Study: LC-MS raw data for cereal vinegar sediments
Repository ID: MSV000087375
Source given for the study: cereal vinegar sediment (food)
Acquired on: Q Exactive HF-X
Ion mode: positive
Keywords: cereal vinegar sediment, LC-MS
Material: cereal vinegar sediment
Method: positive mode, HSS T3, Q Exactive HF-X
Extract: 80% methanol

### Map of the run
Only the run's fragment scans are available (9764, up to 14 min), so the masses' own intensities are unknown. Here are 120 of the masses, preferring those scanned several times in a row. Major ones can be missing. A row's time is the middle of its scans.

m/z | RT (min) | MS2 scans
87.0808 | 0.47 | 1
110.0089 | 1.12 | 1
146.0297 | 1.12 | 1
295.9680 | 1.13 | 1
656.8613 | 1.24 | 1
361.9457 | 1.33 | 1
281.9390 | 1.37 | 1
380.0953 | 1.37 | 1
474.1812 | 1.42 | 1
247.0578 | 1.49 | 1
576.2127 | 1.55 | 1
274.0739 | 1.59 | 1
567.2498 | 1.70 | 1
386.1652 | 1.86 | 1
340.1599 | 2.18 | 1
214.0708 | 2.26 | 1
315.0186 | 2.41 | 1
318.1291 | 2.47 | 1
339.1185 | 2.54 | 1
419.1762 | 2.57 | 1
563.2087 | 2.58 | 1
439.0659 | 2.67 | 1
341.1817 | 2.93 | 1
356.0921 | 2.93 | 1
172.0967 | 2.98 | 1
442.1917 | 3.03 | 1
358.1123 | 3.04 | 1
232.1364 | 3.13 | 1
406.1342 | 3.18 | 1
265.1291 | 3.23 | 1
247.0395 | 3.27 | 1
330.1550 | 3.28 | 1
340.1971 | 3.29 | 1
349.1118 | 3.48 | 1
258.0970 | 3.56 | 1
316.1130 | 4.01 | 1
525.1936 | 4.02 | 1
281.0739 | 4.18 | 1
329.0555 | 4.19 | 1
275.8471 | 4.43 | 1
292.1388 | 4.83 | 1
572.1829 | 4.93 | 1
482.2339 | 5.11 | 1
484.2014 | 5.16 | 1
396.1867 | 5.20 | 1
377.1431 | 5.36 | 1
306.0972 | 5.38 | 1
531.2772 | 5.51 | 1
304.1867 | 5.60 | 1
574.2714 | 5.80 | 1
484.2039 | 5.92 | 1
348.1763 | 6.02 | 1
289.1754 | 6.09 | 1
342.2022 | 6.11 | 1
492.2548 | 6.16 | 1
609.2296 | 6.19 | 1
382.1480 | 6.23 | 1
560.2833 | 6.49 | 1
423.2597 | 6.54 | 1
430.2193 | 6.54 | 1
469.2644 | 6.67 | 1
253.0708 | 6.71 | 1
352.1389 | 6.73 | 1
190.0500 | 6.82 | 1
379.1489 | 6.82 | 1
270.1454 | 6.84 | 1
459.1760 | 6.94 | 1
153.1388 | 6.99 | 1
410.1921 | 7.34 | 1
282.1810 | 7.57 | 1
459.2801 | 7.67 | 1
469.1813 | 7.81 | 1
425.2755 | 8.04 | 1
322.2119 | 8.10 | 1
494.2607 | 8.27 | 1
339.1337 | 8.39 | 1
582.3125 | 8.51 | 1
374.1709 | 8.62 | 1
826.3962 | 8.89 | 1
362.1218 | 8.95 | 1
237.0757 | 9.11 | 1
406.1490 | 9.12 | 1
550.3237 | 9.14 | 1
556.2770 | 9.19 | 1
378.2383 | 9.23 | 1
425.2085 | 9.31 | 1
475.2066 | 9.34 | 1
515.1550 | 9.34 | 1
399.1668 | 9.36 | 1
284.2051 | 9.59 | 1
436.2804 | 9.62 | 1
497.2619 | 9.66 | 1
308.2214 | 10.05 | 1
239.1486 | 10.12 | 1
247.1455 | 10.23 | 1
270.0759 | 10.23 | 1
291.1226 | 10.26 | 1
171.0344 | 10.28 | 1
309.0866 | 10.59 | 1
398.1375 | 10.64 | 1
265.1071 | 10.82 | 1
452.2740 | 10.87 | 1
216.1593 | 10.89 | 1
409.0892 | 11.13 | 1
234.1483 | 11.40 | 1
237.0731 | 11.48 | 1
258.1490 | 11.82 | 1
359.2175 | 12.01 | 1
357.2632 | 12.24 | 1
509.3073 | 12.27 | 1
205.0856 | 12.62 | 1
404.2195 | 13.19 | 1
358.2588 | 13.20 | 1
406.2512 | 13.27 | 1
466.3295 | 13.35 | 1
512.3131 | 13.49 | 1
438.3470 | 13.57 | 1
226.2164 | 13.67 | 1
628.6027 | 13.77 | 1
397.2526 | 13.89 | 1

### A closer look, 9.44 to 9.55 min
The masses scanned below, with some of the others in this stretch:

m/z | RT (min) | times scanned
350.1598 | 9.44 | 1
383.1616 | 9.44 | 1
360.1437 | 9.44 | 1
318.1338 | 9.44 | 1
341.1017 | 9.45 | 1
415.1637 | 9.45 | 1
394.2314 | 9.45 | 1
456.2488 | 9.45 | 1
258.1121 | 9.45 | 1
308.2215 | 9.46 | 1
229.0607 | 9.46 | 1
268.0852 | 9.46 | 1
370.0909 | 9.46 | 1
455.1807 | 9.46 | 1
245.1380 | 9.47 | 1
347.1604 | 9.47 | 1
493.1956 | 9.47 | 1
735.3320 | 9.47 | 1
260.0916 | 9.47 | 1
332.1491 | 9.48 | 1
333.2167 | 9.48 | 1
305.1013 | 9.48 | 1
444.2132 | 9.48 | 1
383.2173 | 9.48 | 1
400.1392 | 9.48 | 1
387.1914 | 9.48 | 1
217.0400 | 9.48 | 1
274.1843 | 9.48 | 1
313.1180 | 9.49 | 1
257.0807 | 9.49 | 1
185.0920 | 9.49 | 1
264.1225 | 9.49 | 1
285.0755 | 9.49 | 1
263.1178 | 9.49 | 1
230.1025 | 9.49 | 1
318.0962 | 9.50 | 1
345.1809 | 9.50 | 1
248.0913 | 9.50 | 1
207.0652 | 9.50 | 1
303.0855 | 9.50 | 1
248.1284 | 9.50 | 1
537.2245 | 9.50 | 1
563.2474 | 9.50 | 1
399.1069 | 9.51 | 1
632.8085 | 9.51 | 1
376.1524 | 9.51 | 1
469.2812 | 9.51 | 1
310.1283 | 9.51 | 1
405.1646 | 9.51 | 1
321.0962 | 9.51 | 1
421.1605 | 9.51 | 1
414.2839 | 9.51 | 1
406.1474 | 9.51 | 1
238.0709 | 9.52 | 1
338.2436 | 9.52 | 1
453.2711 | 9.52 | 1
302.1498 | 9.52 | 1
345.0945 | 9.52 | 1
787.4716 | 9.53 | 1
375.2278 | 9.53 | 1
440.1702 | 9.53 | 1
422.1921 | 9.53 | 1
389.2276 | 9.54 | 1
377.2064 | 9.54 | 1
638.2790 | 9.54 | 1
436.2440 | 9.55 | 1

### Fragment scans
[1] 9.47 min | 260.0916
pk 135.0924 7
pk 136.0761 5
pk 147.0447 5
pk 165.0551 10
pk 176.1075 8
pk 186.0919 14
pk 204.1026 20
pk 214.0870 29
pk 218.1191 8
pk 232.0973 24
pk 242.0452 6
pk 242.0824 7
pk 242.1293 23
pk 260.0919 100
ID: Ion formula C14H14NO4+; adduct and structure open. Estimated probability 1.00.
Fragment ions: m/z 136.0761 C8H10NO+; m/z 147.0447 C9H7O2+; m/z 165.0551 C9H9O3+; m/z 176.1075 C11H14NO+; m/z 186.0919 C12H12NO+; m/z 204.1026 C12H14NO2+; m/z 214.0870 C13H12NO2+; m/z 232.0973 C13H14NO3+; m/z 242.0824 C14H12NO3+; m/z 260.0919 C14H14NO4+ precursor

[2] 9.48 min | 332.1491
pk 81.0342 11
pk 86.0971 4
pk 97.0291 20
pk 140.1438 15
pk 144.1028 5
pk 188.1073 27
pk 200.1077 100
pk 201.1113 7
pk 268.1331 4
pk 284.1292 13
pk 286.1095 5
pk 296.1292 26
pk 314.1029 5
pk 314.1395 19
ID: Ion formula C18H22NO5+; adduct and structure open. Estimated probability 1.00.
Fragment ions: m/z 81.0342 C5H5O+; m/z 97.0291 C5H5O2+; m/z 144.1028 C7H14NO2+; m/z 188.1073 C12H14NO+; m/z 200.1077 C13H14NO+; m/z 284.1292 C17H18NO3+; m/z 286.1095 C16H16NO4+; m/z 296.1292 C18H18NO3+; m/z 314.1395 C18H20NO4+

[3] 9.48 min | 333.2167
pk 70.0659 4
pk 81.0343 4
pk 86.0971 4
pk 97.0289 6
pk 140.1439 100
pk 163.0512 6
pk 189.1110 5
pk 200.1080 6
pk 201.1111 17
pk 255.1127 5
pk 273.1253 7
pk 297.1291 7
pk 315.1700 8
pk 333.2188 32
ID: Tentative composition C19H29N2O3+. Estimated probability 0.52.
Fragment ions: m/z 70.0659 C4H8N+; m/z 81.0343 C5H5O+; m/z 86.0971 C5H12N+; m/z 97.0289 C5H5O2+; m/z 140.1439 C9H18N+; m/z 163.0512 C8H7N2O2+; m/z 200.1080 C13H14NO+; m/z 333.2188 C19H29N2O3+ precursor

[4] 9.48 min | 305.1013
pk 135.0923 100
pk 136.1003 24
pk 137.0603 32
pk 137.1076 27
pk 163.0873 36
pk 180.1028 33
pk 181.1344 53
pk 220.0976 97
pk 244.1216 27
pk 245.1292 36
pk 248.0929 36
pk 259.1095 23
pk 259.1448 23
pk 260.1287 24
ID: Fragments with one fitting formula: 137.1076 C8H13N2+, 135.0923 C8H11N2+.

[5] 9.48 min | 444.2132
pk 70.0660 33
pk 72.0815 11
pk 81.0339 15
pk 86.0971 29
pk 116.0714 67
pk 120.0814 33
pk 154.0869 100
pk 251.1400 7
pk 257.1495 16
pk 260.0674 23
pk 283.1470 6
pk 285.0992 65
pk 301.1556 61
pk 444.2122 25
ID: Fragments with one fitting formula: 154.0869 C8H12NO2+, 120.0814 C8H10N+, 116.0714 C5H10NO2+, 86.0971 C5H12N+, 81.0339 C5H5O+, 72.0815 C4H10N+, 70.0660 C4H8N+.

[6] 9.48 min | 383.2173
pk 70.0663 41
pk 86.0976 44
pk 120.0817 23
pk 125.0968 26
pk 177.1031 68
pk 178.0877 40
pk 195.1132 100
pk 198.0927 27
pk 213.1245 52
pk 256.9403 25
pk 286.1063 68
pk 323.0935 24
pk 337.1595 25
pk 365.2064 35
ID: Fragments with one fitting formula: 125.0968 C8H13O+, 120.0817 C8H10N+.

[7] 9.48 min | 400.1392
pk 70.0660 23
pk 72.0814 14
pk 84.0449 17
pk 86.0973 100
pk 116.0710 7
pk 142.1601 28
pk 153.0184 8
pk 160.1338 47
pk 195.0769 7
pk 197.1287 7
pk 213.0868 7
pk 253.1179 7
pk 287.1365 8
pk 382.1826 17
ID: Tentative composition C21H22NO7+. This ion alone may not settle the call. Estimated probability 0.58.
Fragment ions: m/z 70.0660 C4H8N+; m/z 72.0814 C4H10N+; m/z 84.0449 C4H6NO+; m/z 86.0973 C5H12N+; m/z 116.0710 C5H10NO2+; m/z 153.0184 C7H5O4+

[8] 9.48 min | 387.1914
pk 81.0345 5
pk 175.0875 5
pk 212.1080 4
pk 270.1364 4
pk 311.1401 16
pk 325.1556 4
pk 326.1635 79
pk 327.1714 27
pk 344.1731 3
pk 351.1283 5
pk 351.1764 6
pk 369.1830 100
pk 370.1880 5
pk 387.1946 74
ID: Ion C21H27N2O5+, likely [M+H]+ of C21H26N2O5; structure open. Estimated probability 0.93.
Fragment ions: m/z 81.0345 C5H5O+; m/z 175.0875 C10H11N2O+; m/z 212.1080 C14H14NO+; m/z 311.1401 C18H19N2O3+; m/z 326.1635 C19H22N2O3+•; m/z 327.1714 C19H23N2O3+; m/z 369.1830 C21H25N2O4+; m/z 387.1946 C21H27N2O5+ precursor

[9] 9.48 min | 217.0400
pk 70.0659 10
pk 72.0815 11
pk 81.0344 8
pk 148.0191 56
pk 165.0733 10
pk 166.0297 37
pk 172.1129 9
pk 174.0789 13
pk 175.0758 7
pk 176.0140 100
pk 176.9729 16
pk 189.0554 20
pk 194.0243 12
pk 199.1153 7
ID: Fragments with one fitting formula: 81.0344 C5H5O+, 70.0659 C4H8N+.

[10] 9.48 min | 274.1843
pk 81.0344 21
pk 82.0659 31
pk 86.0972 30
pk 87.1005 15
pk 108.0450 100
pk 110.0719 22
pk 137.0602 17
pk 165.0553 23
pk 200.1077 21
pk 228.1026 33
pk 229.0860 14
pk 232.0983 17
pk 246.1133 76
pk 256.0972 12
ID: Fragments with one fitting formula: 86.0972 C5H12N+, 82.0659 C5H8N+.

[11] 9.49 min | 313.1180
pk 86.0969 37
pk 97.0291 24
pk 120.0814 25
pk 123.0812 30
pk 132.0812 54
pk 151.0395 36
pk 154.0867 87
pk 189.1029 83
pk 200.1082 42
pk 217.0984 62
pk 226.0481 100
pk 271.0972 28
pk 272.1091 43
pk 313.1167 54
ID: Fragments with one fitting formula: 154.0867 C8H12NO2+, 132.0812 C9H10N+, 123.0812 C8H11O+, 120.0814 C8H10N+, 97.0291 C5H5O2+, 86.0969 C5H12N+.

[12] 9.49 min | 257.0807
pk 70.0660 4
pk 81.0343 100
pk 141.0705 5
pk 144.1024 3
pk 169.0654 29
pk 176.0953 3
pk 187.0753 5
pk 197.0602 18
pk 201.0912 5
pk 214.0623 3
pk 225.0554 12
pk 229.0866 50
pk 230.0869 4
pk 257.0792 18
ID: Ion formula C15H13O4+; adduct and structure open. Estimated probability 1.00.
Fragment ions: m/z 81.0343 C5H5O+; m/z 141.0705 C11H9+; m/z 169.0654 C12H9O+; m/z 187.0753 C12H11O2+; m/z 197.0602 C13H9O2+; m/z 201.0912 C13H13O2+; m/z 225.0554 C14H9O3+; m/z 229.0866 C14H13O3+; m/z 257.0792 C15H13O4+ precursor

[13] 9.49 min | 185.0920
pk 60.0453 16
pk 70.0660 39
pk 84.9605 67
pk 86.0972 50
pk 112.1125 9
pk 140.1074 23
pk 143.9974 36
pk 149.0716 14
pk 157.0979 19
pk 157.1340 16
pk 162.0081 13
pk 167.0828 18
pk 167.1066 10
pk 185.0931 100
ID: Ion formula C8H13N2O3+; adduct and structure open.

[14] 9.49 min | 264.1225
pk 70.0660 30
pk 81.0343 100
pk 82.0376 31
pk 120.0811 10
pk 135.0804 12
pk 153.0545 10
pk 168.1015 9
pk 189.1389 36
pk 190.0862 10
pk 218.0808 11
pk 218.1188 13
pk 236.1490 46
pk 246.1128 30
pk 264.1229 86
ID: Ion C14H18NO4+, likely [M+H]+ of C14H17NO4; structure open. Estimated probability 0.72.
Fragment ions: m/z 70.0660 C4H8N+; m/z 81.0343 C5H5O+; m/z 120.0811 C8H10N+; m/z 135.0804 C9H11O+; m/z 153.0545 C8H9O3+; m/z 190.0862 C11H12NO2+; m/z 218.1188 C13H16NO2+; m/z 246.1128 C14H16NO3+; m/z 264.1229 C14H18NO4+ precursor

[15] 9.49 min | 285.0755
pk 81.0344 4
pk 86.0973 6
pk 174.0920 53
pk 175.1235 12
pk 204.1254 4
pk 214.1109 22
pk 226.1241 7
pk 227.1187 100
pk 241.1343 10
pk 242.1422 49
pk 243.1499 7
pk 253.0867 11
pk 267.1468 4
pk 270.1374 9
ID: Ion formula C16H13O5+; adduct and structure open. This scan alone may not settle the call.

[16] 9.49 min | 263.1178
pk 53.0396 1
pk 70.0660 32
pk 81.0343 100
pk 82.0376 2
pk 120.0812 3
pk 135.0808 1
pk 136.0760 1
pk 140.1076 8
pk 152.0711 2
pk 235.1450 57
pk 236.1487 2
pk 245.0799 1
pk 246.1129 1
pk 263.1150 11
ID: Fragments with one fitting formula: 140.1076 C8H14NO+, 81.0343 C5H5O+, 70.0660 C4H8N+.

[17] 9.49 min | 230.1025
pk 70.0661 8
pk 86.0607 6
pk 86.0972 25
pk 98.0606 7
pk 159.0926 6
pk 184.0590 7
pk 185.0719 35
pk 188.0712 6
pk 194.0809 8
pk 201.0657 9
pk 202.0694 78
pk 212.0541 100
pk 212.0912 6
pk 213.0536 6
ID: Tentative composition C10H16NO5+. This spectrum alone may not be enough to confirm it.

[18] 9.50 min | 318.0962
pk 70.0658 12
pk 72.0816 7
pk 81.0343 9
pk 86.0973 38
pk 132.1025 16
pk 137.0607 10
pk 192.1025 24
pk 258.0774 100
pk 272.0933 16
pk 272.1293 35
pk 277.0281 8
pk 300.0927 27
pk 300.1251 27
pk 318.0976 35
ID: Tentative composition C16H16NO6+.

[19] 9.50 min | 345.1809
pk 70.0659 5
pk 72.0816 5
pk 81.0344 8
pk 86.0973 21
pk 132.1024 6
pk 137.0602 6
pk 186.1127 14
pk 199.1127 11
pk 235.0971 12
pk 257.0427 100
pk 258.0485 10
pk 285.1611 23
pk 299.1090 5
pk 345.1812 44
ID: Tentative composition C19H25N2O4+. This spectrum alone may not be enough to confirm it.

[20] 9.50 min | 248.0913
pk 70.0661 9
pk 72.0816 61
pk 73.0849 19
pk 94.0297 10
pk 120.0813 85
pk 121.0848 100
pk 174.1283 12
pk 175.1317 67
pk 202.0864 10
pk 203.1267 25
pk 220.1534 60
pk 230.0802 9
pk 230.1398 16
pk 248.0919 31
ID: Ion formula C13H14NO4+; adduct and structure open. This scan alone may not settle the call.

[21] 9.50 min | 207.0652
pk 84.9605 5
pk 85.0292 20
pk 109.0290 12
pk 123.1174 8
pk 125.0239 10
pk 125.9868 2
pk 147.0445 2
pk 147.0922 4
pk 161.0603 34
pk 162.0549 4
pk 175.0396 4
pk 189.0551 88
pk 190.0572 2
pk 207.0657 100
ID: Ion C11H11O4+, likely [M+H]+ of C11H10O4; structure open. Estimated probability 0.74.
Fragment ions: m/z 85.0292 C4H5O2+; m/z 109.0290 C6H5O2+; m/z 125.0239 C6H5O3+; m/z 161.0603 C10H9O2+; m/z 175.0396 C10H7O3+; m/z 189.0551 C11H9O3+; m/z 207.0657 C11H11O4+ precursor

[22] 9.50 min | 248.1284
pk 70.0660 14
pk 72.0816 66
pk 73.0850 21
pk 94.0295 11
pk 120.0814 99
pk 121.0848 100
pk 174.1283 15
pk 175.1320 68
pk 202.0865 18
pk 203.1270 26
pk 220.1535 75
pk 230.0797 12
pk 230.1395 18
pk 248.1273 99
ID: Precursor loses C2H6O to 202.0865, C2H2O3 to 174.1283. Fragments with one fitting formula: 174.1283 C12H16N+, 120.0814 C8H10N+, 94.0295 C5H4NO+, 72.0816 C4H10N+, 70.0660 C4H8N+.

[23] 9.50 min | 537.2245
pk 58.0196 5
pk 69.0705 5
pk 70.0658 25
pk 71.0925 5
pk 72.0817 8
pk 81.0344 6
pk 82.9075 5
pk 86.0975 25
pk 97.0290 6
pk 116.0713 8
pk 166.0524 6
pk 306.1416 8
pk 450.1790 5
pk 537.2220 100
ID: Fragments with one fitting formula: 116.0713 C5H10NO2+, 97.0290 C5H5O2+, 81.0344 C5H5O+, 72.0817 C4H10N+, 70.0658 C4H8N+, 69.0705 C5H9+.

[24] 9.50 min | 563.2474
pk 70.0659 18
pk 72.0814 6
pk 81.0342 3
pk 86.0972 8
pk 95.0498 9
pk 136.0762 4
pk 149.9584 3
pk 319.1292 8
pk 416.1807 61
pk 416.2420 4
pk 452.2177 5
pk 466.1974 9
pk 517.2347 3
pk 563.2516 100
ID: Ion C28H36N4NaO7+, likely [M+Na]+ of C28H36N4O7; structure open. Estimated probability 0.95.
Fragment ions: m/z 70.0659 C4H8N+; m/z 72.0814 C4H10N+; m/z 81.0342 C5H5O+; m/z 86.0972 C5H12N+; m/z 95.0498 C6H7O+; m/z 136.0762 C8H10NO+; m/z 319.1292 C16H19N2O5+; m/z 416.1807 C19H27N3NaO6+; m/z 452.2177 C23H31N3NaO5+; m/z 466.1974 C23H29N3NaO6+; m/z 563.2516 C28H36N4NaO7+ precursor

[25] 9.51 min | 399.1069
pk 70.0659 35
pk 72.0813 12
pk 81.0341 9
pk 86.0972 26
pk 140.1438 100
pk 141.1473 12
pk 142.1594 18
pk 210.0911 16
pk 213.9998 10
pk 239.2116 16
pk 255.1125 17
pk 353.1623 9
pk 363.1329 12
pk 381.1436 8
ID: Precursor loses HCl to 363.1329. Fragments with one fitting formula: 142.1594 C9H20N+, 140.1438 C9H18N+, 86.0972 C5H12N+, 81.0341 C5H5O+, 72.0813 C4H10N+, 70.0659 C4H8N+.

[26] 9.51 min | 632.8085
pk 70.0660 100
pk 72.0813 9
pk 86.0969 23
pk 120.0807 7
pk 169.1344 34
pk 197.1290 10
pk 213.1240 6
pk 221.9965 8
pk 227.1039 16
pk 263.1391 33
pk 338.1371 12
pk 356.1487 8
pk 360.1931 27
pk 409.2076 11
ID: Fragments with one fitting formula: 169.1344 C9H17N2O+, 86.0969 C5H12N+, 72.0813 C4H10N+, 70.0660 C4H8N+.

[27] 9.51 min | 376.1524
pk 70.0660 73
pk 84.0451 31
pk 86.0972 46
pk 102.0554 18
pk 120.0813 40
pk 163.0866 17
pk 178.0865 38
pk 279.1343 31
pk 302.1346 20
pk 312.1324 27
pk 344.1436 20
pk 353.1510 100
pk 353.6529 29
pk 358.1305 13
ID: Fragments with one fitting formula: 120.0813 C8H10N+, 102.0554 C4H8NO2+, 86.0972 C5H12N+, 84.0451 C4H6NO+, 70.0660 C4H8N+.

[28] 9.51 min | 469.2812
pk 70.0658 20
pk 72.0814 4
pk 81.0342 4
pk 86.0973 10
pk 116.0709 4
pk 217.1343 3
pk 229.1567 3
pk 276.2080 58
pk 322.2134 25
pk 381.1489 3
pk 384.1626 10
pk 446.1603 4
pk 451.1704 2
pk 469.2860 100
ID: Fragments with one fitting formula: 116.0709 C5H10NO2+, 86.0973 C5H12N+, 81.0342 C5H5O+, 72.0814 C4H10N+, 70.0658 C4H8N+.

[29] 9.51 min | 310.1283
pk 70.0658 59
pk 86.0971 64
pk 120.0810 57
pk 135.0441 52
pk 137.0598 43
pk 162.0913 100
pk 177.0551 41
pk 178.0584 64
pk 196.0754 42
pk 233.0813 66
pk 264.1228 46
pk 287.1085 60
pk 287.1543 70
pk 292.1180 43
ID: Fragments with one fitting formula: 120.0810 C8H10N+, 86.0971 C5H12N+, 70.0658 C4H8N+.

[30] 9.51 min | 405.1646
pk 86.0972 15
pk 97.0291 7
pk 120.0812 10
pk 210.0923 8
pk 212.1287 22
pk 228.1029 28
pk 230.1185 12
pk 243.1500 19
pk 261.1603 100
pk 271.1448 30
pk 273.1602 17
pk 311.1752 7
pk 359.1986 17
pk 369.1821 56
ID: Fragments with one fitting formula: 120.0812 C8H10N+, 97.0291 C5H5O2+, 86.0972 C5H12N+.

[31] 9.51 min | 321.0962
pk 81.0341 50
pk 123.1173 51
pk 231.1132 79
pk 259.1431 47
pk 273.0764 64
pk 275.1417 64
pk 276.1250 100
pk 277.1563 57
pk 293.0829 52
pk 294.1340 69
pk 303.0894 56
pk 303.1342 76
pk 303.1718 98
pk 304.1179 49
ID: Fragments with one fitting formula: 123.1173 C9H15+, 81.0341 C5H5O+.

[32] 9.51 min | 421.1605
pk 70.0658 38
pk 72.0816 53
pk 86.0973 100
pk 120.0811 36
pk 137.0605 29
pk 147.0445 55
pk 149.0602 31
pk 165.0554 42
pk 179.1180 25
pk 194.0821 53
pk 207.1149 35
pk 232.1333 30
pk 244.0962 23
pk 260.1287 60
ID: Fragments with one fitting formula: 137.0605 C8H9O2+, 120.0811 C8H10N+, 86.0973 C5H12N+, 72.0816 C4H10N+, 70.0658 C4H8N+.

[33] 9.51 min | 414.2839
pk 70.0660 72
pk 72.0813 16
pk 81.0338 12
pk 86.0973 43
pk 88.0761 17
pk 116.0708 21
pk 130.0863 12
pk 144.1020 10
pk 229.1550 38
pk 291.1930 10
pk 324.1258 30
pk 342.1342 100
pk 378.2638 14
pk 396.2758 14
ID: Precursor loses H2O to 396.2758, 2 H2O to 378.2638. Fragments with one fitting formula: 116.0708 C5H10NO2+, 88.0761 C4H10NO+, 86.0973 C5H12N+, 81.0338 C5H5O+, 72.0813 C4H10N+, 70.0660 C4H8N+.

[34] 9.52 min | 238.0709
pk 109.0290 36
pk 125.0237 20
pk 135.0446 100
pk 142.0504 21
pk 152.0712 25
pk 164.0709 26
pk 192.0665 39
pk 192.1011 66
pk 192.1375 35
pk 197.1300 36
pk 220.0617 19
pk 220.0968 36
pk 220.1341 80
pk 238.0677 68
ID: Ion C11H12NO5+, likely [M+H]+ of C11H11NO5; structure open. Estimated probability 0.77.
Fragment ions: m/z 109.0290 C6H5O2+; m/z 125.0237 C6H5O3+; m/z 135.0446 C8H7O2+; m/z 142.0504 C6H8NO3+; m/z 152.0712 C8H10NO2+; m/z 164.0709 C9H10NO2+; m/z 192.0665 C10H10NO3+; m/z 220.0617 C11H10NO4+

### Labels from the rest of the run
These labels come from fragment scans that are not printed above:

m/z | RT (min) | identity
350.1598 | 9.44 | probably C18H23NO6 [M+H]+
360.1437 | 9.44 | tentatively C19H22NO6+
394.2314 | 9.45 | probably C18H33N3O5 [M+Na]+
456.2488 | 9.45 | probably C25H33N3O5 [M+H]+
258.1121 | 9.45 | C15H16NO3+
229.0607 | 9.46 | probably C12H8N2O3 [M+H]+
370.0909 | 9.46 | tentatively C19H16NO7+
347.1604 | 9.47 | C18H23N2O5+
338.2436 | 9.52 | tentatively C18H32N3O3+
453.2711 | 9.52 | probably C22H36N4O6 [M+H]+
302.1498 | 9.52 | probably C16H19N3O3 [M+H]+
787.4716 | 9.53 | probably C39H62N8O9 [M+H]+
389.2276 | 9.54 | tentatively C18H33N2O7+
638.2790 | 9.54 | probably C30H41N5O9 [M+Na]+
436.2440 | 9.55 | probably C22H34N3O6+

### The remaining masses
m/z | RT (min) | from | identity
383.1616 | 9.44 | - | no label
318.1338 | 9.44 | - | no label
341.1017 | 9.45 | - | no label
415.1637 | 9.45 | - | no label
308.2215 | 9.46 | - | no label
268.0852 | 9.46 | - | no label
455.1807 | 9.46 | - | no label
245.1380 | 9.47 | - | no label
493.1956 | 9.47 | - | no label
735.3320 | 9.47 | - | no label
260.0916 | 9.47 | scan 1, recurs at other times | C14H14NO4+ (perhaps background, or a peak's tail)
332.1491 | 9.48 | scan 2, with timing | probably [M+H-H2O]+ of the molecule that gives 350.1598 (C18H23NO6)
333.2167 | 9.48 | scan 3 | tentatively C19H29N2O3+
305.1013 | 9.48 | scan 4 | no label
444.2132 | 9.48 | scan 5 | no label
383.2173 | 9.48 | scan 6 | no label
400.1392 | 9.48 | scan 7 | tentatively C21H22NO7+
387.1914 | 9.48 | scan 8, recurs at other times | probably C21H26N2O5 [M+H]+ (perhaps background, or a peak's tail)
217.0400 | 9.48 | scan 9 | no label
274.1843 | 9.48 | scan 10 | no label
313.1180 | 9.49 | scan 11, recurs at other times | no label (perhaps background, or a peak's tail)
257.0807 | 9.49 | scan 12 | C15H13O4+
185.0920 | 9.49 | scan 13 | probably C8H13N2O3+
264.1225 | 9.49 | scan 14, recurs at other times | probably C14H17NO4 [M+H]+ (perhaps background, or a peak's tail)
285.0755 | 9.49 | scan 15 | probably C16H13O5+
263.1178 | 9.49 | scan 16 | no label
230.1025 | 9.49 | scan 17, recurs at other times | tentatively C10H16NO5+ (perhaps background, or a peak's tail)
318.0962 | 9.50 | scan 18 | tentatively C16H16NO6+
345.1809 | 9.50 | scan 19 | tentatively C19H25N2O4+
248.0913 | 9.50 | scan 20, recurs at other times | probably C13H14NO4+ (perhaps background, or a peak's tail)
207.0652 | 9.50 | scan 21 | probably C11H10O4 [M+H]+
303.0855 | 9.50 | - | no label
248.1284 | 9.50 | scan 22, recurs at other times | no label (perhaps background, or a peak's tail)
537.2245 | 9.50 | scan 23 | no label
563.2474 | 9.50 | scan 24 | probably C28H36N4O7 [M+Na]+
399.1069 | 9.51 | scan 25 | no label
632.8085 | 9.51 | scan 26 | no label
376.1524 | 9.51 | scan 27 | no label
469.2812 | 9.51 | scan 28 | no label
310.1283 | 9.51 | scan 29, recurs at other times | no label (perhaps background, or a peak's tail)
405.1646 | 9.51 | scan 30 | no label
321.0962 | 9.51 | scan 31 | no label
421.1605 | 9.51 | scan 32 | no label
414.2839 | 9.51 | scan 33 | no label
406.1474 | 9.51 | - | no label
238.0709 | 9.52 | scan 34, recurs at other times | probably C11H11NO5 [M+H]+ (perhaps background, or a peak's tail)
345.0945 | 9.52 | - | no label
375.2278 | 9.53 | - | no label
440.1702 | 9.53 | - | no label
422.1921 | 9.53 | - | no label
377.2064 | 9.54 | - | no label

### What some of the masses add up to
- At 9.44 min, 2 masses probably come from one molecule, C18H23NO6: 350.1598 [M+H]+ and 332.1491 [M+H-H2O]+.